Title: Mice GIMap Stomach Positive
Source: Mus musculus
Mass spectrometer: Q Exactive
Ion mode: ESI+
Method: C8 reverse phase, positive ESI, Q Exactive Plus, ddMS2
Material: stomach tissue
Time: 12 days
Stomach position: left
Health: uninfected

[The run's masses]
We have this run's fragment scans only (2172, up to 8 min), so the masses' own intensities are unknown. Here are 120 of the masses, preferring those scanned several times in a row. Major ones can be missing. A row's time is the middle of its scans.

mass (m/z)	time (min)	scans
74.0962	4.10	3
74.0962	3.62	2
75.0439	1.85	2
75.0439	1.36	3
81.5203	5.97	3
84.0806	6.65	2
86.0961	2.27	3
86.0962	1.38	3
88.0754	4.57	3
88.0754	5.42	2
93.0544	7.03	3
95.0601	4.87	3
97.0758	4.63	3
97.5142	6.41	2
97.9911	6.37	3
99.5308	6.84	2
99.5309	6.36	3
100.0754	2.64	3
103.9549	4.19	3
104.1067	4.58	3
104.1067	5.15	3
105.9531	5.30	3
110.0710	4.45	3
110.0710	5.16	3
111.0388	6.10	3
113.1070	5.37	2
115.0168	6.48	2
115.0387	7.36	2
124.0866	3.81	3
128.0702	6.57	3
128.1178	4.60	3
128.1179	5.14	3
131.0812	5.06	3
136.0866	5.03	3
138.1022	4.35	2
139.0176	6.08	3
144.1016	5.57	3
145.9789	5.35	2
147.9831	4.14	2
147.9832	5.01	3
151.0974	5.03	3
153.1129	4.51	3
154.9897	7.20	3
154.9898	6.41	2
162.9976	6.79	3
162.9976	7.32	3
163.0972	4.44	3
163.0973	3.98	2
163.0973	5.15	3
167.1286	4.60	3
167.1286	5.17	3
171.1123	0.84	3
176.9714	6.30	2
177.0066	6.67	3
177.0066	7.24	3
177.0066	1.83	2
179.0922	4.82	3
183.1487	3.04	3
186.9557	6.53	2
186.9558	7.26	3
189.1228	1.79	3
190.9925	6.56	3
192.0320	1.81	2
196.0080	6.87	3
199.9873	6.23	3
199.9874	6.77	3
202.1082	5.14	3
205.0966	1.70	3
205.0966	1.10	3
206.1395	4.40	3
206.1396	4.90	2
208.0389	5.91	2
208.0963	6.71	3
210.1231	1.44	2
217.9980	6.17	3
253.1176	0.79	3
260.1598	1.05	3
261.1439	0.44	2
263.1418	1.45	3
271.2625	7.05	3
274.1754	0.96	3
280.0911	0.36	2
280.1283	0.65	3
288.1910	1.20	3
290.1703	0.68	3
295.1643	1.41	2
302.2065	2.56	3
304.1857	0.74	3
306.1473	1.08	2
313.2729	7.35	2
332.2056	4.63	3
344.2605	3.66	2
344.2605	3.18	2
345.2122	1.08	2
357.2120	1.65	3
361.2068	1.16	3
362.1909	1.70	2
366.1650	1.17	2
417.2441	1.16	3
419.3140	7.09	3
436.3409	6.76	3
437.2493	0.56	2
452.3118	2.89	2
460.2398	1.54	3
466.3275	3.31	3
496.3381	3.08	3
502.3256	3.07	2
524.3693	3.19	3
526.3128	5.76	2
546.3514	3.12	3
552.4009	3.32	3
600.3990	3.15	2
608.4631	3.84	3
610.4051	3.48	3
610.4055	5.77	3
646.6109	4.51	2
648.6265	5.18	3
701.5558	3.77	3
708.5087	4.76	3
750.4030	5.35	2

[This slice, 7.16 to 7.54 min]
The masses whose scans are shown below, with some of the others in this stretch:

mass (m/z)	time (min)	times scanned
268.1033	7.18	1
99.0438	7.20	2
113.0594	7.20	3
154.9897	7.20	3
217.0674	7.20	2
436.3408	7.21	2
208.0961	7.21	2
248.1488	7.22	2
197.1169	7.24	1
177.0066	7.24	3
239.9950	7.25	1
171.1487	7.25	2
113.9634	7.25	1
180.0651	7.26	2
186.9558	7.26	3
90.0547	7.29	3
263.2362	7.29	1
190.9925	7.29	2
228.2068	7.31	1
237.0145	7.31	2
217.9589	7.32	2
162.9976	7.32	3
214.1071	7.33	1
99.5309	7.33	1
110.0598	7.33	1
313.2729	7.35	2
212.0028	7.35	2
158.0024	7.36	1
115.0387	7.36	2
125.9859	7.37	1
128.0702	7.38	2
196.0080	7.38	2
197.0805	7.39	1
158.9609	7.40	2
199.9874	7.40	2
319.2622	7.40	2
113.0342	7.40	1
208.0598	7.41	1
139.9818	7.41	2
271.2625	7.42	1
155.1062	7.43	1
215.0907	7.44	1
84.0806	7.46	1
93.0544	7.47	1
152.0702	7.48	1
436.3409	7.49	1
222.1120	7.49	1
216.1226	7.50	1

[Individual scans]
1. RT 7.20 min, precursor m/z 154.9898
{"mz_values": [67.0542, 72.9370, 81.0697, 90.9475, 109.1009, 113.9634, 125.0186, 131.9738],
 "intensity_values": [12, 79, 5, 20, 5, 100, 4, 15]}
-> Likely inorganic or metal-containing ion.

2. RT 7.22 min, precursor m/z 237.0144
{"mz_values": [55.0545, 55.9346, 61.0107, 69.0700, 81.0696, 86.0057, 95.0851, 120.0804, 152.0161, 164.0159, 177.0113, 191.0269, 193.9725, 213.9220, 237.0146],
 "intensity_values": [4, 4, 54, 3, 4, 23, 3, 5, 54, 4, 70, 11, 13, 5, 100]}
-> [M+H]+ of C10H8N2OS2; best candidate, uncertain: 2-(4,5-dihydro-1,3-thiazol-2-yl)-1,3-benzothiazol-6-ol, Oc1ccc2nc(C3=NCCS3)sc2c1. Class: Benzothiazoles.
Possible structures for C10H8N2OS2 [M+H]+ (probability): 2-(4,5-dihydro-1,3-thiazol-2-yl)-1,3-benzothiazol-6-ol, Oc1ccc2nc(C3=NCCS3)sc2c1: 52% | 2-(4,5-dihydro-1,3-thiazol-2-yl)-1,2-benzothiazol-3-one, O=c1c2ccccc2sn1C1=NCCS1: 4% | 2-(4,5-dihydro-1,3-thiazol-2-yl)-1,3-benzothiazol-4-ol, Oc1cccc2sc(C3=NCCS3)nc12: 4% | something else: 40%
Peak assignments: 237.0146 = C10H9N2OS2+ (precursor) | 191.0269 = C9H7N2OS+ (loss of CH2S) | 177.0113 = C8H5N2OS+ (loss of C2H4S) | 164.0159 = C8H6NOS+ (loss of C2H3NS) | 152.0161 = C7H6NOS+ (loss of C3H3NS) | 86.0057 = C3H4NS+ | 61.0107 = C2H5S+

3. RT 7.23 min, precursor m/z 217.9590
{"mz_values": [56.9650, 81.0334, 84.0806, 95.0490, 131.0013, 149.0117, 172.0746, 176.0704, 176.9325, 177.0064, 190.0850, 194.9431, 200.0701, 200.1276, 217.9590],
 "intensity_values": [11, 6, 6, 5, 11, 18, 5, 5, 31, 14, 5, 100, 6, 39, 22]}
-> Probably not a sample metabolite as such: salt cluster ion, C4H7NO3NaK2+.

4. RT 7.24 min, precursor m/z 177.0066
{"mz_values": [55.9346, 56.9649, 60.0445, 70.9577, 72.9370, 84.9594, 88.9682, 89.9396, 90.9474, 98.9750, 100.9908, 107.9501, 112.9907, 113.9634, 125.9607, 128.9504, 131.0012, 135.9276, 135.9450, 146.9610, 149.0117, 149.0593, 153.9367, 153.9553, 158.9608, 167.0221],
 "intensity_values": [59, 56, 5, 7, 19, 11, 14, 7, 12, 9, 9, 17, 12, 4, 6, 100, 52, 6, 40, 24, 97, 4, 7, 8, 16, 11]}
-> Likely inorganic or metal-containing ion.

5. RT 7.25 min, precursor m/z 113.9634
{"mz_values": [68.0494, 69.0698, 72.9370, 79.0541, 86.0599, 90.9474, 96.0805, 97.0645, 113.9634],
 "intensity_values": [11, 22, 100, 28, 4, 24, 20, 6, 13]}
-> Probably not a sample metabolite as such: iron adduct ion, FeC2H4NO+.

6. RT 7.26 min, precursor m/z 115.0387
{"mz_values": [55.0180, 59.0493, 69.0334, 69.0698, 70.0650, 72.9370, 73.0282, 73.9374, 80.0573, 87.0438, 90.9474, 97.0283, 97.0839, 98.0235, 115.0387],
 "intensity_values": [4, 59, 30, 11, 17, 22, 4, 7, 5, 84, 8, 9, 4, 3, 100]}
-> Precursor loses H2O to 97.0283, CO to 87.0438, CH2O2 to 69.0334. Fragments with one fitting formula: 97.0283 C5H5O2+, 87.0438 C4H7O2+, 69.0334 C4H5O+, 59.0493 C3H7O+, 55.0180 C3H3O+.

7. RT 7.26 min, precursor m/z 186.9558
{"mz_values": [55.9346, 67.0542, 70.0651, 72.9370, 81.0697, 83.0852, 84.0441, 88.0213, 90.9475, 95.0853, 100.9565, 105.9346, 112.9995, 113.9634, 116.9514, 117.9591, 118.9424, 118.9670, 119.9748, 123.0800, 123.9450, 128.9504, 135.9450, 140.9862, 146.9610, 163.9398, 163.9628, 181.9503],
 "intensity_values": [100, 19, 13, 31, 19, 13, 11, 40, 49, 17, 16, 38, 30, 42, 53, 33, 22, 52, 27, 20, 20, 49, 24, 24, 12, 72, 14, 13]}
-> Likely inorganic or metal-containing ion.

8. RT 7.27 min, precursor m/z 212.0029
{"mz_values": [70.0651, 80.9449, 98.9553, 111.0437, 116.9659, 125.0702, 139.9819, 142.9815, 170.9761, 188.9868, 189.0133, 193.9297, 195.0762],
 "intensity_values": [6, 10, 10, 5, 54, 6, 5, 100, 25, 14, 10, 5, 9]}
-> Unknown.

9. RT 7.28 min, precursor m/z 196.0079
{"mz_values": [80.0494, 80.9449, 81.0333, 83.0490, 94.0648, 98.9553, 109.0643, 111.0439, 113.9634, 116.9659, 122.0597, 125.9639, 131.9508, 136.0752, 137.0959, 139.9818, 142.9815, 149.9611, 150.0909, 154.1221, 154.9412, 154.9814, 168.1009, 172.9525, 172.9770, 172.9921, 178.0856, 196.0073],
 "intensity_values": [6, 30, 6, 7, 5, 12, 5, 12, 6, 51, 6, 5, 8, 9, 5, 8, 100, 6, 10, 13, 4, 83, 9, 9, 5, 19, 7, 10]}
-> Likely inorganic or metal-containing ion.

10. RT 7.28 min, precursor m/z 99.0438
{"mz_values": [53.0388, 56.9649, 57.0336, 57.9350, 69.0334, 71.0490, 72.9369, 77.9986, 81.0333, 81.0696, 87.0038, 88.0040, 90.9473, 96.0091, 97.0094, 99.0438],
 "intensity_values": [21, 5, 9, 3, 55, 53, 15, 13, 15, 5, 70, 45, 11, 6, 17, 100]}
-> Ion formula probably C5H7O2+.

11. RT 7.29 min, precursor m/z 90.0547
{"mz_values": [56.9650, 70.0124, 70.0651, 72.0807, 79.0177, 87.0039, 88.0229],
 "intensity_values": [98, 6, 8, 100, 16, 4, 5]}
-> Ion formula C3H8NO2+; adduct and structure open. Much of the strong signal is not assigned to this ion.

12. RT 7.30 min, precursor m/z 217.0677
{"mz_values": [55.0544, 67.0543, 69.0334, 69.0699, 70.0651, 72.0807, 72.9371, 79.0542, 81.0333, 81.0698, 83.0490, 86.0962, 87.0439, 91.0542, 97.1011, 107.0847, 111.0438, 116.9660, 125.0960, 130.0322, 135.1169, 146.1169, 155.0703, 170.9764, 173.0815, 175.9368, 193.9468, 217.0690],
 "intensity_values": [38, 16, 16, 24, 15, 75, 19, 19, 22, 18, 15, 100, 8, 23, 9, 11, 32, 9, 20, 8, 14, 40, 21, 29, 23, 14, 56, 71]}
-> Fragments with one fitting formula: 91.0542 C7H7+, 87.0439 C4H7O2+, 81.0333 C5H5O+, 79.0542 C6H7+, 70.0651 C4H8N+, 67.0543 C5H7+, 55.0544 C4H7+.

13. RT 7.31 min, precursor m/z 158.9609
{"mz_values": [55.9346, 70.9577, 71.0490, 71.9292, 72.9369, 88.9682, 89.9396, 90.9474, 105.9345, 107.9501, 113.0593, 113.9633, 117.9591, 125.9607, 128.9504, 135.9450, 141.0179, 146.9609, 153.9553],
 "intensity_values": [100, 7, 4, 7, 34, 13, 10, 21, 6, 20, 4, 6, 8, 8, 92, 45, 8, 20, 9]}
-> Likely inorganic or metal-containing ion.

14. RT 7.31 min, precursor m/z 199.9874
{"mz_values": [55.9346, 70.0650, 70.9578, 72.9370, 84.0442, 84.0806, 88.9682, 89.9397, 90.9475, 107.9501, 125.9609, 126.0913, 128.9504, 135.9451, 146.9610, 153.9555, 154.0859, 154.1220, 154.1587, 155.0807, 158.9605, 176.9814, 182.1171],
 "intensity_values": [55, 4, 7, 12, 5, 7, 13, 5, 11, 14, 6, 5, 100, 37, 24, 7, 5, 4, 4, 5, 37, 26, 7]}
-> Likely inorganic or metal-containing ion.

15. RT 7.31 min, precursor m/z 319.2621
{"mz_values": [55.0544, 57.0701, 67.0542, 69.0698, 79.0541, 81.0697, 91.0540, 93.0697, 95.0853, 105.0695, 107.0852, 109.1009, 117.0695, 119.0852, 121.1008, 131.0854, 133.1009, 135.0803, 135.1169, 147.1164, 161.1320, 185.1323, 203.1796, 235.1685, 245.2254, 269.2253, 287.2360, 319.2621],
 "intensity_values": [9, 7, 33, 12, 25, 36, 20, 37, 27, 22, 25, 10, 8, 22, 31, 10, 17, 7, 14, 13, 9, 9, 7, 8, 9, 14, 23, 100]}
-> Tentatively the lipid FA 20:3;O methyl ester (C21H36O3, [M+H-H2O]+).
Peak assignments: 319.2621 = C21H35O2+ (precursor) | 287.2360 = C20H31O+ (loss of CH4O) | 269.2253 = C20H29+ | 245.2254 = C18H29+ (loss of C3H6O2) | 235.1685 = C15H23O2+ (loss of C6H12) | 203.1796 = C15H23+ | 161.1320 = C12H17+ | 147.1164 = C11H15+ | 135.1169 = C10H15+ | 135.0803 = C9H11O+ | 133.1009 = C10H13+ | 131.0854 = C10H11+ | 121.1008 = C9H13+ | 119.0852 = C9H11+ | 117.0695 = C9H9+ | 109.1009 = C8H13+ | 107.0852 = C8H11+ | 105.0695 = C8H9+ | 95.0853 = C7H11+ | 93.0697 = C7H9+ | 91.0540 = C7H7+ | 81.0697 = C6H9+ | 79.0541 = C6H7+ | 69.0698 = C5H9+ | 67.0542 = C5H7+ | 57.0701 = C4H9+ | 55.0544 = C4H7+

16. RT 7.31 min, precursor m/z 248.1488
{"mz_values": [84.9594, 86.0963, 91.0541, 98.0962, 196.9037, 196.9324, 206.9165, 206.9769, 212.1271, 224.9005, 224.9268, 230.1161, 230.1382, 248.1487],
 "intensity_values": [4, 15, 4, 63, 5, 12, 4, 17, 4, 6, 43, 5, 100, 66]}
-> C11H22NO5+; most likely C11H21NO5 as [M+H]+. No structure assigned.
Possible structures for C11H21NO5 [M+H]+ (probability): OCC1OC(O)(CN2CCCCC2)C(O)C1O: 28% | 2-(piperidin-1-ylmethyl)oxane-2,3,4,5-tetrol, OC1COC(O)(CN2CCCCC2)C(O)C1O: 12% | OCC1(O)OC(CN2CCCCC2)C(O)C1O: 6% | OC1OC(CN2CCCCC2)C(O)C(O)C1O (in silico): 4% | something else: 50%
Peak assignments: 248.1487 = C11H22NO5+ (precursor) | 230.1382 = C11H20NO4+ (loss of H2O) | 212.1271 = C11H18NO3+ (loss of 2 H2O) | 98.0962 = C6H12N+ | 91.0541 = C7H7+ | 86.0963 = C5H12N+

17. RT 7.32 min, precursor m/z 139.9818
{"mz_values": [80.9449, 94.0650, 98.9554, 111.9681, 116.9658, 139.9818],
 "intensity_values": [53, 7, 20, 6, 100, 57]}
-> Likely inorganic or metal-containing ion.

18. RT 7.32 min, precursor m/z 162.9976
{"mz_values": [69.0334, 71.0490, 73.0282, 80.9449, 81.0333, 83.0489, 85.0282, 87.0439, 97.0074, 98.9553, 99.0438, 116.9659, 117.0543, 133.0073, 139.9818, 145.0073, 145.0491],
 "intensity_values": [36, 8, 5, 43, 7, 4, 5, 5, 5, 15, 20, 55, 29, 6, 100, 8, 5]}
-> Likely inorganic or metal-containing ion. This scan alone may not settle the call.

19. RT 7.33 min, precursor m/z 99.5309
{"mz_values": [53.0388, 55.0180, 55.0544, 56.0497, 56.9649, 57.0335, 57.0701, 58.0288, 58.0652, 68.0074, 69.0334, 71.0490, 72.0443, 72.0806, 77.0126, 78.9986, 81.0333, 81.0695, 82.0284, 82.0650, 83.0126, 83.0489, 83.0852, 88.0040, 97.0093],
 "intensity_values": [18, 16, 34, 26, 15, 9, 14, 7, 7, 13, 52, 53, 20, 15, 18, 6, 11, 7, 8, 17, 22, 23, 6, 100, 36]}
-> Not annotated.

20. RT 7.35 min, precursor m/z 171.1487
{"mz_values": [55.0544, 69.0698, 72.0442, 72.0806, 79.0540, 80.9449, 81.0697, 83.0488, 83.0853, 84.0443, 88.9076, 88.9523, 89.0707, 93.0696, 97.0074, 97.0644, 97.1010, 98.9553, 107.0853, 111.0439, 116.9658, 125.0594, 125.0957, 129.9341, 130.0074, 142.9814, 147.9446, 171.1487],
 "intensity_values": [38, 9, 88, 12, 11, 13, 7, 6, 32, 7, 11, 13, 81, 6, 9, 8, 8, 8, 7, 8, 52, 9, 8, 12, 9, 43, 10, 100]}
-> C9H19N2O+; most likely C9H18N2O as [M+H]+. No structure assigned.
Possible structures for C9H18N2O [M+H]+ (probability): 3-Cyclohexyl-1,1-dimethylurea, CN(C)C(=O)NC1CCCCC1: 13% | something else: 87%
Peak assignments: 171.1487 = C9H19N2O+ (precursor) | 125.0957 = C8H13O+ (loss of CH6N2) | 107.0853 = C8H11+ | 97.1010 = C7H13+ (loss of C2H6N2O) | 97.0644 = C6H9O+ (loss of C3H10N2) | 93.0696 = C7H9+ | 89.0707 = C3H9N2O+ (loss of C6H10) | 84.0443 = C4H6NO+ (loss of C5H13N) | 83.0853 = C6H11+ (loss of C3H8N2O) | 83.0488 = C5H7O+ (loss of C4H12N2) | 81.0697 = C6H9+ (loss of C3H10N2O) | 79.0540 = C6H7+ | 72.0806 = C4H10N+ (loss of C5H9NO) | 72.0442 = C3H6NO+ (loss of C6H13N) | 69.0698 = C5H9+ | 55.0544 = C4H7+

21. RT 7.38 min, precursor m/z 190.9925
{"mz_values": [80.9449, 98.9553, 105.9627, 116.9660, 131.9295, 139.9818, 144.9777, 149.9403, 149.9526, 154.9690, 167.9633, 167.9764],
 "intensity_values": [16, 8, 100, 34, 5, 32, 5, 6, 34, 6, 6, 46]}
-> Likely inorganic or metal-containing ion.

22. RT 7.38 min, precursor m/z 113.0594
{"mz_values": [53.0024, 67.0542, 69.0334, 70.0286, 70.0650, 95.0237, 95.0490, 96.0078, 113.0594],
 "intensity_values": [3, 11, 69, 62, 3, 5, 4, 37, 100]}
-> Ion formula C6H9O2+; adduct and structure open.

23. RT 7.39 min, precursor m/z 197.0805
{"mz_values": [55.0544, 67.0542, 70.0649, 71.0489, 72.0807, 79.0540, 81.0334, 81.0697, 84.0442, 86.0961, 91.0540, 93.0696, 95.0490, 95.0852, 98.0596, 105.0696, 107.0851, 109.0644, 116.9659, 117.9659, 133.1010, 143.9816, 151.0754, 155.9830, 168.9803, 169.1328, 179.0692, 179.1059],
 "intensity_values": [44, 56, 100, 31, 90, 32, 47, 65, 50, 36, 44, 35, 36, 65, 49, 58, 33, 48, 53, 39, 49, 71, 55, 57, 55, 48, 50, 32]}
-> Precursor loses H2O to 179.0692, CH2O2 to 151.0754. Fragments with one fitting formula: 151.0754 C9H11O2+, 109.0644 C7H9O+, 107.0851 C8H11+, 105.0696 C8H9+, 95.0852 C7H11+, 95.0490 C6H7O+, 93.0696 C7H9+, 91.0540 C7H7+, 81.0697 C6H9+, 81.0334 C5H5O+, 79.0540 C6H7+, 71.0489 C4H7O+, 67.0542 C5H7+, 55.0544 C4H7+.

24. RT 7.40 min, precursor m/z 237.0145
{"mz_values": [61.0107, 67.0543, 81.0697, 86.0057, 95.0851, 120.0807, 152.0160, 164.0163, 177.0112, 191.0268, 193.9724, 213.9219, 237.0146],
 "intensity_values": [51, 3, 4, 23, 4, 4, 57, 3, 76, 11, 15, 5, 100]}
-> [M+H]+ of C10H8N2OS2; best candidate, uncertain: 2-(4,5-dihydro-1,3-thiazol-2-yl)-1,3-benzothiazol-6-ol, Oc1ccc2nc(C3=NCCS3)sc2c1. Class: Benzothiazoles.
Possible structures for C10H8N2OS2 [M+H]+ (probability): 2-(4,5-dihydro-1,3-thiazol-2-yl)-1,3-benzothiazol-6-ol, Oc1ccc2nc(C3=NCCS3)sc2c1: 52% | 2-(4,5-dihydro-1,3-thiazol-2-yl)-1,2-benzothiazol-3-one, O=c1c2ccccc2sn1C1=NCCS1: 4% | 2-(4,5-dihydro-1,3-thiazol-2-yl)-1,3-benzothiazol-4-ol, Oc1cccc2sc(C3=NCCS3)nc12: 4% | something else: 40%
Peak assignments: 237.0146 = C10H9N2OS2+ (precursor) | 191.0268 = C9H7N2OS+ (loss of CH2S) | 177.0112 = C8H5N2OS+ (loss of C2H4S) | 164.0163 = C8H6NOS+ (loss of C2H3NS) | 152.0160 = C7H6NOS+ (loss of C3H3NS) | 86.0057 = C3H4NS+ | 61.0107 = C2H5S+

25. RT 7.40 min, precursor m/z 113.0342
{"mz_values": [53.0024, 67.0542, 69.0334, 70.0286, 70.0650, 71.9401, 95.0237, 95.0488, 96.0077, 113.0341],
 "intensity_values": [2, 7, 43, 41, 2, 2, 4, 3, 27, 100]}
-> Ion formula C4H5N2O2+; adduct and structure open. Class: Diazines.
Peak assignments: 113.0341 = C4H5N2O2+ (precursor) | 96.0077 = C4H2NO2+ (loss of NH3) | 95.0237 = C4H3N2O+ (loss of H2O) | 70.0286 = C3H4NO+ (loss of HNCO) | 53.0024 = C3HO+ (loss of CH4N2O)

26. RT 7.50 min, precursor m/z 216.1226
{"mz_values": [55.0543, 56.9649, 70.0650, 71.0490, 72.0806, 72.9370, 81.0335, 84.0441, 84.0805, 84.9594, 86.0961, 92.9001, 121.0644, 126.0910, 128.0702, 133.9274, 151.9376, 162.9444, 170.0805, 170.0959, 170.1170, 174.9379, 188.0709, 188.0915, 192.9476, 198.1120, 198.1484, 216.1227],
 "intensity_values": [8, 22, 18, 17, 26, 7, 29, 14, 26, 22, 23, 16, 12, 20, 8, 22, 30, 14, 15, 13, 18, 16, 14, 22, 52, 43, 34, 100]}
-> C10H18NO4+; most likely C10H17NO4 as [M+H]+. No structure assigned.
Peak assignments: 216.1227 = C10H18NO4+ (precursor) | 198.1120 = C10H16NO3+ (loss of H2O) | 188.0915 = C8H14NO4+ (loss of C2H4) | 170.1170 = C9H16NO2+ (loss of CH2O2) | 170.0805 = C8H12NO3+ (loss of C2H6O) | 128.0702 = C6H10NO2+ (loss of C4H8O2) | 126.0910 = C7H12NO+ (loss of C3H6O3) | 121.0644 = C8H9O+ | 86.0961 = C5H12N+ | 84.0805 = C5H10N+ | 84.0441 = C4H6NO+ | 81.0335 = C5H5O+ | 72.0806 = C4H10N+ | 71.0490 = C4H7O+ | 70.0650 = C4H8N+ | 55.0543 = C4H7+

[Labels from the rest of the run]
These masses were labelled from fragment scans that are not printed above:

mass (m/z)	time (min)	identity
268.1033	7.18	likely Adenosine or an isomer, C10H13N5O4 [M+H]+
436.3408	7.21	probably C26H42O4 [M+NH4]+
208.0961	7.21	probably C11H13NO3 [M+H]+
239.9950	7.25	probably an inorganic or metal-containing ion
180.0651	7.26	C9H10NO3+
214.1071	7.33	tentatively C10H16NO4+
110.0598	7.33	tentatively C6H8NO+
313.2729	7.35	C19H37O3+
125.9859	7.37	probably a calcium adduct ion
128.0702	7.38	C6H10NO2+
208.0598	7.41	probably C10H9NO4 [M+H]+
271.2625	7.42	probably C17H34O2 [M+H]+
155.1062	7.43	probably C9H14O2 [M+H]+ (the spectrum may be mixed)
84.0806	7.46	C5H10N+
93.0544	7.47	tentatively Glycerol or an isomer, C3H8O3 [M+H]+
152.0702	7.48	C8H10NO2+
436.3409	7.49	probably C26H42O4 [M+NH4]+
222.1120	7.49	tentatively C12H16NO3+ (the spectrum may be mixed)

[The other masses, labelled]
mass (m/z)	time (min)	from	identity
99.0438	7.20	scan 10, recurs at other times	tentatively C5H7O2+ (perhaps background, or a peak's tail)
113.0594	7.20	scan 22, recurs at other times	probably C6H9O2+ (perhaps background, or a peak's tail)
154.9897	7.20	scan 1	probably an inorganic or metal-containing ion
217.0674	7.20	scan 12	unknown
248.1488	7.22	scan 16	probably C11H21NO5 [M+H]+
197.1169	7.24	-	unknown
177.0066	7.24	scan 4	probably an inorganic or metal-containing ion
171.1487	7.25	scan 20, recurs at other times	probably C9H18N2O [M+H]+ (perhaps background, or a peak's tail)
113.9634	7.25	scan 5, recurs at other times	probably an iron adduct ion (perhaps background, or a peak's tail)
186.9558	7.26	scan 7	probably an inorganic or metal-containing ion
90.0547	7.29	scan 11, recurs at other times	probably C3H8NO2+ (the spectrum may be mixed) (perhaps background, or a peak's tail)
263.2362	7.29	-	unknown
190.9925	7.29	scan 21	probably an inorganic or metal-containing ion
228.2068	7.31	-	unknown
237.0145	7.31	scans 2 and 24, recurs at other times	tentatively 2-(4,5-dihydro-1,3-thiazol-2-yl)-1,3-benzothiazol-6-ol, C10H8N2OS2 [M+H]+ (perhaps background, or a peak's tail)
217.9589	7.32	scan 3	probably a salt cluster ion
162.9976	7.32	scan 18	probably an inorganic or metal-containing ion
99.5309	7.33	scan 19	unknown
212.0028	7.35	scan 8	unknown
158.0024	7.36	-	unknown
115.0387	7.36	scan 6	unknown
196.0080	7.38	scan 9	probably an inorganic or metal-containing ion
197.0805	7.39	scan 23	unknown
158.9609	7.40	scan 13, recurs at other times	probably an inorganic or metal-containing ion (perhaps background, or a peak's tail)
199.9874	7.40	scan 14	probably an inorganic or metal-containing ion
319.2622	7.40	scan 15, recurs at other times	tentatively FA 20:3;O methyl ester, C21H36O3 [M+H-H2O]+ (perhaps background, or a peak's tail)
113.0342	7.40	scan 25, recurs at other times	C4H5N2O2+ (perhaps background, or a peak's tail)
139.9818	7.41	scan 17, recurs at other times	probably an inorganic or metal-containing ion (perhaps background, or a peak's tail)
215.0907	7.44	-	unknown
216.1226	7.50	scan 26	probably C10H17NO4 [M+H]+